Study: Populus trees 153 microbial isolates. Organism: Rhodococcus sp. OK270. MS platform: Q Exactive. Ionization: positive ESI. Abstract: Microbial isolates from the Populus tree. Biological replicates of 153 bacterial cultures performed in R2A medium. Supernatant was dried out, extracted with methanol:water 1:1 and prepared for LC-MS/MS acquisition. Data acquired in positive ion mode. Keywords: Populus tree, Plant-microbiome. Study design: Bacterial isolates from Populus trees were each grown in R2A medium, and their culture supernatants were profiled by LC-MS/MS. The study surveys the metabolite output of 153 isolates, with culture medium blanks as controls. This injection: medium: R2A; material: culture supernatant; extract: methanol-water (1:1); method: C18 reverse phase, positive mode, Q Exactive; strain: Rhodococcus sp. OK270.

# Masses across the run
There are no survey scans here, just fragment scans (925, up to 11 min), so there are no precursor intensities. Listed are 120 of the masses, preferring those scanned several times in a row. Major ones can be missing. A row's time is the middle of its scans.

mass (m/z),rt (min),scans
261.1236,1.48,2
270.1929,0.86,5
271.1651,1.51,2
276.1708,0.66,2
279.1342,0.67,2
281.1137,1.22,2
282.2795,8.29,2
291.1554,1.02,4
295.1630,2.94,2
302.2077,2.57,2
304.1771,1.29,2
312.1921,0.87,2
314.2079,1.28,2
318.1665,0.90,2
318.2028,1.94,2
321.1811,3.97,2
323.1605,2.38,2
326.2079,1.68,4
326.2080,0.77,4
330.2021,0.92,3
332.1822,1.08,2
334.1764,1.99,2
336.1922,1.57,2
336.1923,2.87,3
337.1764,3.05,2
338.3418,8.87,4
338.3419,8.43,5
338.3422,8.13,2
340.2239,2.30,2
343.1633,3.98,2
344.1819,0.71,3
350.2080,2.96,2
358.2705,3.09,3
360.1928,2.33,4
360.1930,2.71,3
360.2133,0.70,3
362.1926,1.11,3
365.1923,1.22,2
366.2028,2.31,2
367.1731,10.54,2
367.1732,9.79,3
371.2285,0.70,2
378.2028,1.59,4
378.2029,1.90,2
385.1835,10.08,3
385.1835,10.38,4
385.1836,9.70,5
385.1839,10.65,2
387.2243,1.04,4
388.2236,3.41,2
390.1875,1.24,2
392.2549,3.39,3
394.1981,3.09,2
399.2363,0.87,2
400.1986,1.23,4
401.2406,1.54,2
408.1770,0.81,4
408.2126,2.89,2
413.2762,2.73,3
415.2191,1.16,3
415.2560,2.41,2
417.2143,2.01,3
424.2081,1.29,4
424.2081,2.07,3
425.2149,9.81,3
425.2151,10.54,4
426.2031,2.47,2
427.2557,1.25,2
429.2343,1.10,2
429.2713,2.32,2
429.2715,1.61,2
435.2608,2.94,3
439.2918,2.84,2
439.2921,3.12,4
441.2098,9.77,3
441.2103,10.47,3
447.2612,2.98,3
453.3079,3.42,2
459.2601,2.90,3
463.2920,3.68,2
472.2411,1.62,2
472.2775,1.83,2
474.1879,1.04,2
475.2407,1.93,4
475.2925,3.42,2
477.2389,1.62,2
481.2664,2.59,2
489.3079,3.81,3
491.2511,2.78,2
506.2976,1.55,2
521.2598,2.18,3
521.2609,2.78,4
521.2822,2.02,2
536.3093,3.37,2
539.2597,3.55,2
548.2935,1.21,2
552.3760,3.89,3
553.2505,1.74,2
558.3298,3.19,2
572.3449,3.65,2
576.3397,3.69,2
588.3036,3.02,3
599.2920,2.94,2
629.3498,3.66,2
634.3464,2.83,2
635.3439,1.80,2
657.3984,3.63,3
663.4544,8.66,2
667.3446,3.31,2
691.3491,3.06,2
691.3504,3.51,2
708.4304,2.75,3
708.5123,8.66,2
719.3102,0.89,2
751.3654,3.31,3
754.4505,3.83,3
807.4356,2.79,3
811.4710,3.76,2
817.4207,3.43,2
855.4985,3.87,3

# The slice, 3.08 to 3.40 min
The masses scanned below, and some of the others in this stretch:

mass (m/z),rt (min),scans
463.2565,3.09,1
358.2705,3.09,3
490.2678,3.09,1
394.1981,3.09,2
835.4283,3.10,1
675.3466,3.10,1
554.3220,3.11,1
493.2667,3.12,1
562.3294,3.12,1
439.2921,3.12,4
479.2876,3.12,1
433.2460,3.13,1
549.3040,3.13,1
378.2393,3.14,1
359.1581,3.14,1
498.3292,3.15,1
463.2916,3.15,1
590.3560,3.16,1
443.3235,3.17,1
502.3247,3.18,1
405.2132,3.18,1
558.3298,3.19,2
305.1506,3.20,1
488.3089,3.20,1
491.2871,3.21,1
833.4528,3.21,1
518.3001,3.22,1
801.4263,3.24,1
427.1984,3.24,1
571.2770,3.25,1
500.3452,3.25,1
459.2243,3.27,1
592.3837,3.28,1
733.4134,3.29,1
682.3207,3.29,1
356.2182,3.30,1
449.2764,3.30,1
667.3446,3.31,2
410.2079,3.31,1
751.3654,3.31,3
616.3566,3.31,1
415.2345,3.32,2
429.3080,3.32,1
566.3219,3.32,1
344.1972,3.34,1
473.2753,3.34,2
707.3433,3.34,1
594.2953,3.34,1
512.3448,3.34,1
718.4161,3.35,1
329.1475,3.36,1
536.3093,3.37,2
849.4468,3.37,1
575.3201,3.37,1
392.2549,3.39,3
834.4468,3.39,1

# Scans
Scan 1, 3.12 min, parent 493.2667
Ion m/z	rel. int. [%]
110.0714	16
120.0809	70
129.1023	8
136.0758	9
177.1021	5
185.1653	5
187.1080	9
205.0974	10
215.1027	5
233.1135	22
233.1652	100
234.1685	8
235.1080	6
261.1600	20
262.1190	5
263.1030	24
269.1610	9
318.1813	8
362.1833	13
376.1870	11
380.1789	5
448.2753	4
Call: Peaks explained: 376.1870 C19H26N3O5+, 263.1030 C13H15N2O4+, 261.1600 C15H21N2O2+, 233.1652 C14H21N2O+, 233.1135 C9H17N2O5+, 110.0714 C5H8N3+. Likely formula C24H36N4O7 ([M+H]+, ion C24H37N4O7+). Estimated probability 0.77.

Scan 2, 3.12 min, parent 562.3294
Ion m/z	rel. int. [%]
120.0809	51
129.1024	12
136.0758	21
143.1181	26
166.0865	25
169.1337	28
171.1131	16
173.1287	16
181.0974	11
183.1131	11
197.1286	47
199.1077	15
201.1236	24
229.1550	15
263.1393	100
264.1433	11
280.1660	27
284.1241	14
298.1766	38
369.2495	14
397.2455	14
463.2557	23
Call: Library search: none. No confident formula. By mass alone: 173.1287 C8H17N2O2+, 171.1131 C8H15N2O2+, 169.1337 C9H17N2O+, 143.1181 C7H15N2O+.

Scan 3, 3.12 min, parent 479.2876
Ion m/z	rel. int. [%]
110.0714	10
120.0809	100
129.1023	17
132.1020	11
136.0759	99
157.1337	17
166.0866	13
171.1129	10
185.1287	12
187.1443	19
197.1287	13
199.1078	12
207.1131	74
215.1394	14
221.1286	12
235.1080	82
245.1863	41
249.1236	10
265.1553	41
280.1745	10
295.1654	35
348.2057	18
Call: Fragment formulas: 295.1654 C15H23N2O4+, 265.1553 C14H21N2O3+, 245.1863 C12H25N2O3+, 235.1080 C12H15N2O3+, 207.1131 C11H15N2O2+, 187.1443 C9H19N2O2+. Tentative composition C24H39N4O6+. May be an in-source fragment. Estimated probability 0.57.

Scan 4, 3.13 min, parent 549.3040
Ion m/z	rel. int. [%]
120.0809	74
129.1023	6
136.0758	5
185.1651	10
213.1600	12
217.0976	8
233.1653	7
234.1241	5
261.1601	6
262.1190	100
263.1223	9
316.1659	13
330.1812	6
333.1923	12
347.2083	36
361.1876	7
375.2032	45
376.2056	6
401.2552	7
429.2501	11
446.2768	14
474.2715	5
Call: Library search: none. No confident formula.

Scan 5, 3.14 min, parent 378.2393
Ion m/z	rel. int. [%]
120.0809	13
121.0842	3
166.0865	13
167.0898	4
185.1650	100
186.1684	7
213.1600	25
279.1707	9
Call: Peaks explained: 279.1707 C15H23N2O3+, 213.1600 C11H21N2O2+, 185.1650 C10H21N2O+, 166.0865 C9H12NO2+. Tentatively Val-Leu-Phe, CC(C)CC(NC(=O)C(N)C(C)C)C(=O)NC(Cc1ccccc1)C(=O)O or a related isomer (C20H31N3O4, [M+H]+). Estimated probability 0.53. Class: Polypeptides.
Chance of each structure for C20H31N3O4 [M+H]+:
Val-Leu-Phe, CC(C)CC(NC(=O)C(N)C(C)C)C(=O)NC(Cc1ccccc1)C(=O)O (4%)
Val-Ile-Phe, CCC(C)C(NC(=O)C(N)C(C)C)C(=O)NC(Cc1ccccc1)C(=O)O (4%)
Ile-Val-Phe, CCC(C)C(N)C(=O)NC(C(=O)NC(Cc1ccccc1)C(=O)O)C(C)C (4%)
Leu-Val-Phe, CC(C)CC(N)C(=O)NC(C(=O)NC(Cc1ccccc1)C(=O)O)C(C)C (3%)
none of these (85%)

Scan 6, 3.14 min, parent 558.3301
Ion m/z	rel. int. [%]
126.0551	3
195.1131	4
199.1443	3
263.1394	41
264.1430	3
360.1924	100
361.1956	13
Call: Assigned ions: 360.1924 C19H26N3O4+, 263.1394 C14H19N2O3+. Likely CC(C)C(N)C(=O)NC(C(=O)N1CCCC1C(=O)N1CCCC1C(=O)NC(Cc1ccccc1)C(=O)O)C(C)C or a close isomer (C29H43N5O6, [M+H]+). Estimated probability 0.78. Class: Polypeptides.

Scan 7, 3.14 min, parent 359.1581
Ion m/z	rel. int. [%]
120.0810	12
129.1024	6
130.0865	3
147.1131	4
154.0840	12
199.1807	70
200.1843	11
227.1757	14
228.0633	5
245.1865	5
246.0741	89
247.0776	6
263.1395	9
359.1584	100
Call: Tentative composition C17H24N2NaO5+. This ion alone may not settle the call. Estimated probability 0.79.

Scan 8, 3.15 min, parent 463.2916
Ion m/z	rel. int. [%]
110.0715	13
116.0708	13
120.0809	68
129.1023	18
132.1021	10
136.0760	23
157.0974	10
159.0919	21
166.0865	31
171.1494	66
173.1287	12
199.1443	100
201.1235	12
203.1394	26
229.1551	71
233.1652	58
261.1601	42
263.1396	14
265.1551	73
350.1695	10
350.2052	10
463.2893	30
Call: Assigned product ions: 265.1551 C14H21N2O3+, 229.1551 C11H21N2O3+, 199.1443 C10H19N2O2+. Tentative composition C24H39N4O5+. Estimated probability 0.79.

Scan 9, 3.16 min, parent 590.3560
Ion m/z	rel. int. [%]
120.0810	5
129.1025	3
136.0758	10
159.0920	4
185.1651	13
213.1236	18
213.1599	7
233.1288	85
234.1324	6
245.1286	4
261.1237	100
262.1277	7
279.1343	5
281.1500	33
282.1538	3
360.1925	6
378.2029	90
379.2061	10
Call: Fragments: 378.2029 C19H28N3O5+, 281.1500 C14H21N2O4+, 261.1237 C14H17N2O3+, 233.1288 C13H17N2O2+. Likely formula C30H47N5O7 ([M+H]+, ion C30H48N5O7+). Estimated probability 0.90. Class: Polypeptides.

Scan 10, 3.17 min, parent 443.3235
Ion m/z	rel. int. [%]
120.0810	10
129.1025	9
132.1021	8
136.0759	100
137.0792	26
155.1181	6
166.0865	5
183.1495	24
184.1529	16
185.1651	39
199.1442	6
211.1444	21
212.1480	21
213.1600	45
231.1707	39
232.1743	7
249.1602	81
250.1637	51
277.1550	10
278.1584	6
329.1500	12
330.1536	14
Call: Fragments: 231.1707 C11H23N2O3+, 213.1600 C11H21N2O2+, 211.1444 C11H19N2O2+, 185.1651 C10H21N2O+, 183.1495 C10H19N2O+, 132.1021 C6H14NO2+. Likely formula C22H42N4O5 ([M+H]+, ion C22H43N4O5+). Estimated probability 0.98.

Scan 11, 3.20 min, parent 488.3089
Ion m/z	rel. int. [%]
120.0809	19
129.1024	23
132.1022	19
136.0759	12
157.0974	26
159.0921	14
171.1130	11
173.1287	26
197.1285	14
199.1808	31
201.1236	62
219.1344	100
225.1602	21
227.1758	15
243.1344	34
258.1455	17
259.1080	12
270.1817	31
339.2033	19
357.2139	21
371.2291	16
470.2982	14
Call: Assigned ions: 243.1344 C11H19N2O4+, 219.1344 C9H19N2O4+, 201.1236 C9H17N2O3+. Likely formula C22H41N5O7 ([M+H]+, ion C22H42N5O7+). Estimated probability 0.95.

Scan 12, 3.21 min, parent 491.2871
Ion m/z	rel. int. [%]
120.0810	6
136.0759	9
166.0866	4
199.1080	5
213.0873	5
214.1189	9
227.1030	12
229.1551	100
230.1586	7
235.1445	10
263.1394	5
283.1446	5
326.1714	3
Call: Assigned ions: 229.1551 C11H21N2O3+, 227.1030 C10H15N2O4+. Likely formula C25H38N4O6 ([M+H]+, ion C25H39N4O6+). Estimated probability 0.72.

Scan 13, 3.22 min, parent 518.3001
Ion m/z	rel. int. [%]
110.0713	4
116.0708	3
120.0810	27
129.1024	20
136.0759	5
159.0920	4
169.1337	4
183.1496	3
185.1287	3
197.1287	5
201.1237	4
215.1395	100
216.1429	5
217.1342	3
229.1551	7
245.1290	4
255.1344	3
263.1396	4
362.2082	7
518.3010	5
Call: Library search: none. Candidate ion formulas, none certain: C31H40N3O4+, score 0.10.

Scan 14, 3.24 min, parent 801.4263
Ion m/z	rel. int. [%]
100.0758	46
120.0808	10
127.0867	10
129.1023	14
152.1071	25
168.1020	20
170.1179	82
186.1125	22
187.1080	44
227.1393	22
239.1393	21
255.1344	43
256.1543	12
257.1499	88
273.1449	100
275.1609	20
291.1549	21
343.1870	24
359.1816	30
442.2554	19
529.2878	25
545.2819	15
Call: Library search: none. No confident formula. By mass alone: 170.1179 C9H16NO2+, 152.1071 C9H14NO+, 127.0867 C6H11N2O+, 100.0758 C5H10NO+.

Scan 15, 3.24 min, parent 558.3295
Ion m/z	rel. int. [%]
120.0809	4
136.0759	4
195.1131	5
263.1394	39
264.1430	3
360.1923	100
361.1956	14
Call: Assigned product ions: 360.1923 C19H26N3O4+, 263.1394 C14H19N2O3+, 195.1131 C10H15N2O2+. Likely CC(C)C(N)C(=O)NC(C(=O)N1CCCC1C(=O)N1CCCC1C(=O)NC(Cc1ccccc1)C(=O)O)C(C)C or a close isomer (C29H43N5O6, [M+H]+). Estimated probability 0.78. Class: Polypeptides.

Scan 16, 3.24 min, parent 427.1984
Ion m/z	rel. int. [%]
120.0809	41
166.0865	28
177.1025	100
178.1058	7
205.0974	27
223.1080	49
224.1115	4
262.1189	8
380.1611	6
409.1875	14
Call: Peaks explained: 409.1875 C22H25N4O4+, 262.1189 C13H16N3O3+, 223.1080 C11H15N2O3+, 205.0974 C11H13N2O2+, 177.1025 C10H13N2O+, 166.0865 C9H12NO2+. Likely formula C22H26N4O5 ([M+H]+, ion C22H27N4O5+). Estimated probability 0.98. Class: Carboxylic acids and derivatives.
Chance of each structure for C22H26N4O5 [M+H]+:
PheGlyGlyPhe, NC(Cc1ccccc1)C(=O)NCC(=O)NCC(=O)NC(Cc1ccccc1)C(=O)O (12%)
NCC(=O)NC(Cc1ccccc1)C(=O)NCC(=O)NC(Cc1ccccc1)C(=O)O (in silico) (9%)
NC(Cc1ccccc1)C(=O)NCC(=O)NC(Cc1ccccc1)C(=O)NCC(=O)O (3%)
NCC(=O)NC(Cc1ccccc1)C(=O)OC(=O)C(Cc1ccccc1)NC(=O)CN (in silico) (3%)
none of these (73%)

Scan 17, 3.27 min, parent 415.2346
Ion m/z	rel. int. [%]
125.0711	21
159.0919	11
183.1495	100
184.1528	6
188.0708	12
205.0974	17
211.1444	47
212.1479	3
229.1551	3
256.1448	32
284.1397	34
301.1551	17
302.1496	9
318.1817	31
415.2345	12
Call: Peaks explained: 211.1444 C11H19N2O2+, 183.1495 C10H19N2O+. Tentatively CCC(C)C(NC(=O)C(Cc1c[nH]c2ccccc12)NC(=O)C1CCCN1)C(=O)O or a related isomer (C22H30N4O4, [M+H]+). Estimated probability 0.51. Class: Carboxylic acids and derivatives.

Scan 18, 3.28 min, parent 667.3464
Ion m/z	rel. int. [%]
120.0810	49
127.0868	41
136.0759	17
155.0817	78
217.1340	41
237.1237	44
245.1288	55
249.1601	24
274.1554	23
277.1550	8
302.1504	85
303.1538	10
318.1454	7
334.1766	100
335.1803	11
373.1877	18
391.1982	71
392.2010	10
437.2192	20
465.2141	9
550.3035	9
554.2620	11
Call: The ion at 334.1766 would be the monomer if this is a proton-bound dimer. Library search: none. No confident formula. By mass alone: 155.0817 C7H11N2O2+, 127.0868 C6H11N2O+.

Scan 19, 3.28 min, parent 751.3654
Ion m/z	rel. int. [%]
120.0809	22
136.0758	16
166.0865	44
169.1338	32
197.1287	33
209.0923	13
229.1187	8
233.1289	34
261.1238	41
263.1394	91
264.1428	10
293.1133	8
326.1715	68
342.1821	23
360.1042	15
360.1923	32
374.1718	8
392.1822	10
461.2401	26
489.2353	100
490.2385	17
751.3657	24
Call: Peaks explained: 489.2353 C24H33N4O7+, 326.1715 C15H24N3O5+, 263.1394 C14H19N2O3+, 261.1238 C14H17N2O3+, 233.1289 C13H17N2O2+, 166.0865 C9H12NO2+. Likely CC(C)C(NC(=O)C1CCCN1C(=O)C(N)Cc1ccc(O)cc1)C(=O)NC(CCC(=O)O)C(=O)N1CCCC1C(=O)NC(Cc1ccccc1)C(=O)O or a close isomer (C38H50N6O10, [M+H]+). Estimated probability 0.78. Class: Carboxylic acids and derivatives.

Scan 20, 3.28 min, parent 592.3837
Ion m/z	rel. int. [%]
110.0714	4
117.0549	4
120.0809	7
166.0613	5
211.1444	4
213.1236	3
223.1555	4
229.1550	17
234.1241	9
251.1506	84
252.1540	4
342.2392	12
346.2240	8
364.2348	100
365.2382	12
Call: Assigned ions: 364.2348 C18H30N5O3+, 251.1506 C12H19N4O2+, 234.1241 C12H16N3O2+, 229.1550 C11H21N2O3+, 166.0613 C7H8N3O2+. Tentatively CCC(C)C(NC(=O)C1CCCN1C(=O)C(Cc1cnc[nH]1)NC(=O)C(CC(C)C)NC(=O)C(N)CC(C)C)C(=O)O or a related isomer (C29H49N7O6, [M+H]+). Estimated probability 0.52. Class: Polypeptides.

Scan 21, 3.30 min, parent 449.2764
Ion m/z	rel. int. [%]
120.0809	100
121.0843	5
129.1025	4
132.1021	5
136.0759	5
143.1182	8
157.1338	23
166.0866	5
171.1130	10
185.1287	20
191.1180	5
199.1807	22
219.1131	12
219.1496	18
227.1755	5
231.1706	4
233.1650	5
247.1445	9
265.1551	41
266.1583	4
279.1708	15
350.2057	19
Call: Fragments: 279.1708 C15H23N2O3+, 265.1551 C14H21N2O3+, 219.1496 C13H19N2O+, 199.1807 C11H23N2O+, 185.1287 C9H17N2O2+, 157.1338 C8H17N2O+. Tentative composition C23H37N4O5+. Estimated probability 0.57.
Chance of each structure for C23H36N4O5 [M+H]+:
CC(C)CC(NC(=O)C(Cc1ccccc1)NC(=O)C(C)NC(=O)C(N)C(C)C)C(=O)O (5%)
CCC(N)C(=O)NC(C(=O)NC(Cc1ccccc1)C(=O)NC(C(=O)O)C(C)C)C(C)C (in silico) (5%)
none of these (90%)

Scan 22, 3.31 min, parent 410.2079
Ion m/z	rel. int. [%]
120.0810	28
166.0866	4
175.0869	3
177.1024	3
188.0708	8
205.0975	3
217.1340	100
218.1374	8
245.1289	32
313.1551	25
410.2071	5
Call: Assigned ions: 313.1551 C18H21N2O3+, 245.1289 C14H17N2O2+, 217.1340 C13H17N2O+, 188.0708 C11H10NO2+, 166.0866 C9H12NO2+. Tentatively Pro-Phe-Phe, O=C(O)C(Cc1ccccc1)NC(=O)C(Cc1ccccc1)NC(=O)C1CCCN1 or a related isomer (C23H27N3O4, [M+H]+). Estimated probability 0.51. Class: Carboxylic acids and derivatives.
Chance of each structure for C23H27N3O4 [M+H]+:
Pro-Phe-Phe, O=C(O)C(Cc1ccccc1)NC(=O)C(Cc1ccccc1)NC(=O)C1CCCN1 (37%)
none of these (63%)

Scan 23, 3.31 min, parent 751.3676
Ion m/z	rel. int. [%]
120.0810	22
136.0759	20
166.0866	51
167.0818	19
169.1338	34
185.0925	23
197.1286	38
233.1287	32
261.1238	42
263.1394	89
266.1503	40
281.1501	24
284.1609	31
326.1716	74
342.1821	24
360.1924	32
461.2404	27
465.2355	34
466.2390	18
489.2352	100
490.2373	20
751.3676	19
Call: Peaks explained: 489.2352 C24H33N4O7+, 326.1716 C15H24N3O5+, 263.1394 C14H19N2O3+, 166.0866 C9H12NO2+. Tentatively CC(C)C(NC(=O)C1CCCN1C(=O)C(N)Cc1ccc(O)cc1)C(=O)NC(CCC(=O)O)C(=O)N1CCCC1C(=O)NC(Cc1ccccc1)C(=O)O or a related isomer (C38H50N6O10, [M+H]+). Estimated probability 0.51. Class: Carboxylic acids and derivatives.
Chance of each structure for C38H50N6O10 [M+H]+:
CC(C)C(NC(=O)C1CCCN1C(=O)C(N)Cc1ccc(O)cc1)C(=O)NC(CCC(=O)O)C(=O)N1CCCC1C(=O)NC(Cc1ccccc1)C(=O)O (22%)
CC(C)C(NC(=O)C(N)Cc1ccc(O)cc1)C(=O)N1CCCC1C(=O)NC(CCC(=O)O)C(=O)N1CCCC1C(=O)NC(Cc1ccccc1)C(=O)O (5%)
none of these (73%)

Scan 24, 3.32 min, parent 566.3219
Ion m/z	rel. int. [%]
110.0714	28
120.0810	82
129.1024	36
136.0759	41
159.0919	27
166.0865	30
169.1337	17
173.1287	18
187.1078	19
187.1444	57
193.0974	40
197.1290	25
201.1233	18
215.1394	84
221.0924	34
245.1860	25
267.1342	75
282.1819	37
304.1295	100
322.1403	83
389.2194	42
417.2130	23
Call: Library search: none. Candidate ion formulas, none certain: C32H44N3O6+, score 0.19. By mass alone: 173.1287 C8H17N2O2+, 169.1337 C9H17N2O+, 159.0919 C10H11N2+, 110.0714 C5H8N3+.

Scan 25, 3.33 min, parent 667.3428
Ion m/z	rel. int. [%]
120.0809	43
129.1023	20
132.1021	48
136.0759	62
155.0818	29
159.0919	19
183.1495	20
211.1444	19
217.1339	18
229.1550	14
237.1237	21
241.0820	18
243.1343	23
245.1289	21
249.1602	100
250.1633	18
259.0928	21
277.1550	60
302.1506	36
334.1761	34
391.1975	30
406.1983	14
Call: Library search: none. No confident formula. By mass alone: 159.0919 C10H11N2+, 155.0818 C7H11N2O2+, 132.1021 C6H14NO2+.

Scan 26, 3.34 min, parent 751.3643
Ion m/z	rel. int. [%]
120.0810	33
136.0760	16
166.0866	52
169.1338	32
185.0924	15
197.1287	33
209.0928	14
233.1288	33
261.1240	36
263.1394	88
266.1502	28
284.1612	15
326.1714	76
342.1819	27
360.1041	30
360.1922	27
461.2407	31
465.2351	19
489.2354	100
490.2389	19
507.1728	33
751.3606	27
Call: Tentatively CC(C)C(NC(=O)C1CCCN1C(=O)C(N)Cc1ccc(O)cc1)C(=O)NC(CCC(=O)O)C(=O)N1CCCC1C(=O)NC(Cc1ccccc1)C(=O)O or a related isomer (C38H50N6O10, [M+H]+). Estimated probability 0.68. Class: Carboxylic acids and derivatives. A better scan would help confirm this.

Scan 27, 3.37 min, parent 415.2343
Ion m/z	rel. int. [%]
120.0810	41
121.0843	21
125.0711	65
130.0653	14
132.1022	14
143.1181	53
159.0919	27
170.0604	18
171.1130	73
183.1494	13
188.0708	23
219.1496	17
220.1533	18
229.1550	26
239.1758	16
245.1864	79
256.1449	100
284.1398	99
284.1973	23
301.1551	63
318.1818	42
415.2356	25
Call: Assigned ions: 284.1398 C16H18N3O2+, 256.1449 C15H18N3O+. Tentatively CCC(C)C(NC(=O)C(Cc1c[nH]c2ccccc12)NC(=O)C1CCCN1)C(=O)O or a related isomer (C22H30N4O4, [M+H]+). Estimated probability 0.51. Class: Carboxylic acids and derivatives.

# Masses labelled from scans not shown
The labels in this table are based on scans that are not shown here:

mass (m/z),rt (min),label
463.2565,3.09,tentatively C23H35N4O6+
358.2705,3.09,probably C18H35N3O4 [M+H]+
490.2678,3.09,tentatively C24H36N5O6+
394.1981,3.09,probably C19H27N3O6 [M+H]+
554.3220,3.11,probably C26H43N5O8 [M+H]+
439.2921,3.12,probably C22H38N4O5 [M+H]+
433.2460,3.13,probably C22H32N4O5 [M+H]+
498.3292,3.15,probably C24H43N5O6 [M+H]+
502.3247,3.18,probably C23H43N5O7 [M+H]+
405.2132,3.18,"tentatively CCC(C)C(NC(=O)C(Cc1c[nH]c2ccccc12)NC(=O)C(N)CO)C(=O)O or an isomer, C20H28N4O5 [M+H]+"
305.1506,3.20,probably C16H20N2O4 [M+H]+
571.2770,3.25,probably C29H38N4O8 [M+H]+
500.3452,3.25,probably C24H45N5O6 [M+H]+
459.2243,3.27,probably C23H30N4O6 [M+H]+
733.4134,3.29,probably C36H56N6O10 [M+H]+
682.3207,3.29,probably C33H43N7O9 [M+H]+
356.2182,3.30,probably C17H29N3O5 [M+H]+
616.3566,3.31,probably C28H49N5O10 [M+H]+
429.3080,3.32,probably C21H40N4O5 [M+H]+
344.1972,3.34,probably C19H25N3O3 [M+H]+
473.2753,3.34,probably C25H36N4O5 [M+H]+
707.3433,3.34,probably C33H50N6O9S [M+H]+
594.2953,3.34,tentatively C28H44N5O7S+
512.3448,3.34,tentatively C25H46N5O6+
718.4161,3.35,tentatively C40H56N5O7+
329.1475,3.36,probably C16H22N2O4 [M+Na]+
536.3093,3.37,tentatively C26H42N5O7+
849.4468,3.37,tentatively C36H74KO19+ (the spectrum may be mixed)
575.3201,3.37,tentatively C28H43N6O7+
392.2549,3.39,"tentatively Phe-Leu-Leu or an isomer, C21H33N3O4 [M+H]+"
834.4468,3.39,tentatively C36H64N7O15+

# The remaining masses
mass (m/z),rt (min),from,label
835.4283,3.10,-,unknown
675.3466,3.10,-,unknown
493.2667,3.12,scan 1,probably C24H36N4O7 [M+H]+
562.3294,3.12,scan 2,unknown
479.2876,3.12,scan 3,tentatively C24H39N4O6+
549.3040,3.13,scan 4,unknown
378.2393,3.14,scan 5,"tentatively Val-Leu-Phe or an isomer, C20H31N3O4 [M+H]+"
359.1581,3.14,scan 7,tentatively C17H24N2NaO5+
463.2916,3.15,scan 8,tentatively C24H39N4O5+
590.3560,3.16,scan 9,probably C30H47N5O7 [M+H]+
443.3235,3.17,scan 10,probably C22H42N4O5 [M+H]+
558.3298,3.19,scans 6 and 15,"likely CC(C)C(N)C(=O)NC(C(=O)N1CCCC1C(=O)N1CCCC1C(=O)NC(Cc1ccccc1)C(=O)O)C(C)C or an isomer, C29H43N5O6 [M+H]+"
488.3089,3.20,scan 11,probably C22H41N5O7 [M+H]+
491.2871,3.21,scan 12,probably C25H38N4O6 [M+H]+
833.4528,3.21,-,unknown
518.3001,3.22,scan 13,unknown
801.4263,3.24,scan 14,unknown
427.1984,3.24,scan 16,probably C22H26N4O5 [M+H]+
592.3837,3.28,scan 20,"tentatively CCC(C)C(NC(=O)C1CCCN1C(=O)C(Cc1cnc[nH]1)NC(=O)C(CC(C)C)NC(=O)C(N)CC(C)C)C(=O)O or an isomer, C29H49N7O6 [M+H]+"
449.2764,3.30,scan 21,tentatively C23H37N4O5+
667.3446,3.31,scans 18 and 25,unknown
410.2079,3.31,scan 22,"tentatively Pro-Phe-Phe or an isomer, C23H27N3O4 [M+H]+"
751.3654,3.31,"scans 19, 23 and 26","likely CC(C)C(NC(=O)C1CCCN1C(=O)C(N)Cc1ccc(O)cc1)C(=O)NC(CCC(=O)O)C(=O)N1CCCC1C(=O)NC(Cc1ccccc1)C(=O)O or an isomer, C38H50N6O10 [M+H]+"
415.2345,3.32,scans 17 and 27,"tentatively CCC(C)C(NC(=O)C(Cc1c[nH]c2ccccc12)NC(=O)C1CCCN1)C(=O)O or an isomer, C22H30N4O4 [M+H]+"
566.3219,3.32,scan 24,unknown